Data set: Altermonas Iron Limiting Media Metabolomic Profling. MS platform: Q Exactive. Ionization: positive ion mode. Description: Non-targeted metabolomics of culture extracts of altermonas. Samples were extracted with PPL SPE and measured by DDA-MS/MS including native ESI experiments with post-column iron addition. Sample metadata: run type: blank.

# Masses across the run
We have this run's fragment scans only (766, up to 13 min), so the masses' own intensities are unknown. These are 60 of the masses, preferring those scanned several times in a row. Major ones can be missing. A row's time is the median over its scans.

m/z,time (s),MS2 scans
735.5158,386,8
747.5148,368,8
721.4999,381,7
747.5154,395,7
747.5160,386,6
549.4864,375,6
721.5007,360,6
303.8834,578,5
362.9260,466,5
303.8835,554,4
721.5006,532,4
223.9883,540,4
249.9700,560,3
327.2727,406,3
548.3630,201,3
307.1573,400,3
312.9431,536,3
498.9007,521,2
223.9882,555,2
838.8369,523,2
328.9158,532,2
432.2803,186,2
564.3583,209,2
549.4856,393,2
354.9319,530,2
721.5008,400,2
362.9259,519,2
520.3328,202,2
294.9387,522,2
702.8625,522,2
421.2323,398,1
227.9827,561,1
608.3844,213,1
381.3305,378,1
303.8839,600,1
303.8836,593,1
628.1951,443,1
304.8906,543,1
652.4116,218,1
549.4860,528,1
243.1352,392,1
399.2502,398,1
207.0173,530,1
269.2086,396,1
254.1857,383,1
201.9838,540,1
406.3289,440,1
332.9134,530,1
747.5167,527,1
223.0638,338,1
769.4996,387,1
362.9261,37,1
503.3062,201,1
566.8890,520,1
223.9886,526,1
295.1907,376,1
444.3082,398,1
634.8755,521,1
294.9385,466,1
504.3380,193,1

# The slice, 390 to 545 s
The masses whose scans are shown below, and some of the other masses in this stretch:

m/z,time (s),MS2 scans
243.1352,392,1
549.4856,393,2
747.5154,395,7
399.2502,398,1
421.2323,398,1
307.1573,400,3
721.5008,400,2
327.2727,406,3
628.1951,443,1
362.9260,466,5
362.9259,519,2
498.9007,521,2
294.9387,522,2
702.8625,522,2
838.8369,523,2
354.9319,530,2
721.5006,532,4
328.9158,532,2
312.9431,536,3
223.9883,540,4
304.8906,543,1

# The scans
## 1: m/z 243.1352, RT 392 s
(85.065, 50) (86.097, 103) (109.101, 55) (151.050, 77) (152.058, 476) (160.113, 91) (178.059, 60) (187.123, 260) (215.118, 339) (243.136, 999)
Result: Fragments with one fitting formula: 109.101 C8H13+, 86.097 C5H12N+, 85.065 C5H9O+. Commonly read as 86.097 (leucine or isoleucine immonium), though other structures fit.

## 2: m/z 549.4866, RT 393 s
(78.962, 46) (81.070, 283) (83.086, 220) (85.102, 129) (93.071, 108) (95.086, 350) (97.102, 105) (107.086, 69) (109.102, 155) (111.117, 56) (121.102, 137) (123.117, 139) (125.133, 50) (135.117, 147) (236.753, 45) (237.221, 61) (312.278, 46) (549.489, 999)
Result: Likely formula C35H66O5 ([M+H-H2O]+, ion C35H65O4+). Likely class: Glycerolipids.
Peaks:
m/z 81.070 C6H9+
m/z 83.086 C6H11+
m/z 85.102 C6H13+
m/z 93.071 C7H9+
m/z 95.086 C7H11+
m/z 97.102 C7H13+
m/z 107.086 C8H11+
m/z 109.102 C8H13+
m/z 111.117 C8H15+
m/z 121.102 C9H13+
m/z 123.117 C9H15+
m/z 125.133 C9H17+
m/z 135.117 C10H15+
m/z 237.221 C16H29O+
m/z 549.489 precursor

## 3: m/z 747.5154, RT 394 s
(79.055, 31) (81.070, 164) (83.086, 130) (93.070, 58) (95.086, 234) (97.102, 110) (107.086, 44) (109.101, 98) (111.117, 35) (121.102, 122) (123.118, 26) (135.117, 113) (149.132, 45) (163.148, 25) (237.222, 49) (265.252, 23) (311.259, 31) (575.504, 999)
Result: Tentative composition C40H76O10P+.
Peaks:
m/z 81.070 C6H9+
m/z 83.086 C6H11+
m/z 93.070 C7H9+
m/z 95.086 C7H11+
m/z 97.102 C7H13+
m/z 107.086 C8H11+
m/z 109.101 C8H13+
m/z 121.102 C9H13+
m/z 135.117 C10H15+
m/z 149.132 C11H17+
m/z 237.222 C16H29O+
m/z 575.504 C37H67O4+ loss of C3H9O6P

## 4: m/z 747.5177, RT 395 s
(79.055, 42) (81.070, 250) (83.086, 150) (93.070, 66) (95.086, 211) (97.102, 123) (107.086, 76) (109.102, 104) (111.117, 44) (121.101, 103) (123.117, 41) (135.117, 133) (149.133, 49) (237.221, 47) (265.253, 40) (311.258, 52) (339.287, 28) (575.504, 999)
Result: Tentative composition C40H76O10P+.
Peaks:
m/z 79.055 C6H7+
m/z 81.070 C6H9+
m/z 83.086 C6H11+
m/z 93.070 C7H9+
m/z 95.086 C7H11+
m/z 97.102 C7H13+
m/z 107.086 C8H11+
m/z 109.102 C8H13+
m/z 111.117 C8H15+
m/z 121.101 C9H13+
m/z 123.117 C9H15+
m/z 135.117 C10H15+
m/z 149.133 C11H17+
m/z 237.221 C16H29O+
m/z 265.253 C18H33O+
m/z 311.258 C19H35O3+
m/z 575.504 C37H67O4+ loss of C3H9O6P

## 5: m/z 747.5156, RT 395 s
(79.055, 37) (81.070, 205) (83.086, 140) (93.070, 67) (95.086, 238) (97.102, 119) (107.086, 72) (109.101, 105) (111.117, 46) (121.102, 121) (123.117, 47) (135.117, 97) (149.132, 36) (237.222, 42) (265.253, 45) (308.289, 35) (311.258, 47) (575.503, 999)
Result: Tentative composition C40H76O10P+.
Peaks:
m/z 81.070 C6H9+
m/z 83.086 C6H11+
m/z 93.070 C7H9+
m/z 95.086 C7H11+
m/z 97.102 C7H13+
m/z 107.086 C8H11+
m/z 109.101 C8H13+
m/z 111.117 C8H15+
m/z 121.102 C9H13+
m/z 123.117 C9H15+
m/z 135.117 C10H15+
m/z 237.222 C16H29O+
m/z 265.253 C18H33O+
m/z 311.258 C19H35O3+
m/z 575.503 C37H67O4+ loss of C3H9O6P

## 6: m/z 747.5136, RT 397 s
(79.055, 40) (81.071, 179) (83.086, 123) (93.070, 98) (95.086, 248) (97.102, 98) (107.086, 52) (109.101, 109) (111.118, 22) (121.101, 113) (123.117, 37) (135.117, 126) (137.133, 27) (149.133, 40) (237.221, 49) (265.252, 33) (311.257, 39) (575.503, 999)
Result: Tentative composition C40H76O10P+.
Peaks:
m/z 81.071 C6H9+
m/z 83.086 C6H11+
m/z 93.070 C7H9+
m/z 95.086 C7H11+
m/z 97.102 C7H13+
m/z 107.086 C8H11+
m/z 109.101 C8H13+
m/z 121.101 C9H13+
m/z 135.117 C10H15+
m/z 237.221 C16H29O+
m/z 575.503 C37H67O4+ loss of C3H9O6P

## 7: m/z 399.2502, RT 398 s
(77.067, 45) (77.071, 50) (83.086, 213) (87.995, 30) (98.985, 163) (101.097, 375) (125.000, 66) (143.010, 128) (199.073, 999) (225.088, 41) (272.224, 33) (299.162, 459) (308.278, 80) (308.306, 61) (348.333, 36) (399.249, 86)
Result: Neutral formula C18H39O7P ([M+H]+); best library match Tri(butoxyethyl)phosphate, SMILES CCCCOCCOP(=O)(OCCOCCCC)OCCOCCCC.
Peaks:
m/z 83.086 C6H11+
m/z 98.985 H4O4P+
m/z 101.097 C6H13O+
m/z 125.000 C2H6O4P+
m/z 143.010 C2H8O5P+
m/z 199.073 C6H16O5P+
m/z 225.088 C8H18O5P+ loss of C10H22O2
m/z 299.162 C12H28O6P+ loss of C6H12O
m/z 399.249 precursor

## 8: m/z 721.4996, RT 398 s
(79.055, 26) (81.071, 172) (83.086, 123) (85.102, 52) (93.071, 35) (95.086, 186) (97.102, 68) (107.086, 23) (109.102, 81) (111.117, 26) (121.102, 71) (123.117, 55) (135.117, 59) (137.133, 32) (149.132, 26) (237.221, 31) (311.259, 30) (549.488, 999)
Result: Likely formula C38H73O10P ([M+H]+, ion C38H74O10P+). Likely class: Glycerophospholipids.
Peaks:
m/z 81.071 C6H9+
m/z 83.086 C6H11+
m/z 85.102 C6H13+
m/z 95.086 C7H11+
m/z 97.102 C7H13+
m/z 109.102 C8H13+
m/z 121.102 C9H13+
m/z 123.117 C9H15+
m/z 135.117 C10H15+
m/z 549.488 C35H65O4+ loss of C3H9O6P

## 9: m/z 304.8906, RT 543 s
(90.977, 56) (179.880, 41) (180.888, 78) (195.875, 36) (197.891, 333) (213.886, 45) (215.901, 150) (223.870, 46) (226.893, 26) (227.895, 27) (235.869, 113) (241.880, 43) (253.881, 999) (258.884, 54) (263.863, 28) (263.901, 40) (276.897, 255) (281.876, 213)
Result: Likely inorganic or metal-containing ion.

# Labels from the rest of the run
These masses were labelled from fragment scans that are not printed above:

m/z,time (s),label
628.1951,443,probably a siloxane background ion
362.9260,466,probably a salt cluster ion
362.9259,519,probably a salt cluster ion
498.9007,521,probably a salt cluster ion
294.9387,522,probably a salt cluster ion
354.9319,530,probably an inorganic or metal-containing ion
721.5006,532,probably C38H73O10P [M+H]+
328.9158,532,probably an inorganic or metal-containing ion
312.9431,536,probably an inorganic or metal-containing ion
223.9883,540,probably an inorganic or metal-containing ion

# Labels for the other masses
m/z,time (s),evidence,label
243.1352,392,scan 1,not assigned
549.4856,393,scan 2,probably C35H66O5 [M+H-H2O]+
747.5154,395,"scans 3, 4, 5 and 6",tentatively C40H76O10P+
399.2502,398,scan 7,"putatively Tri(butoxyethyl)phosphate, C18H39O7P [M+H]+, usually a lab contaminant"
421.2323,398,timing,"probably [M+Na]+ of the molecule that gives 399.2502 (putatively Tri(butoxyethyl)phosphate), usually a lab contaminant"
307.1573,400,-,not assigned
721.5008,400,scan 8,probably C38H73O10P [M+H]+
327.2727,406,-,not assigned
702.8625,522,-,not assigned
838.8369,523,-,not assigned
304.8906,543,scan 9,probably an inorganic or metal-containing ion

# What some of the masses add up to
- At 398 s, 2 masses probably come from one molecule, putatively Tri(butoxyethyl)phosphate (C18H39O7P), usually a lab contaminant: 399.2502 [M+H]+ and 421.2323 [M+Na]+.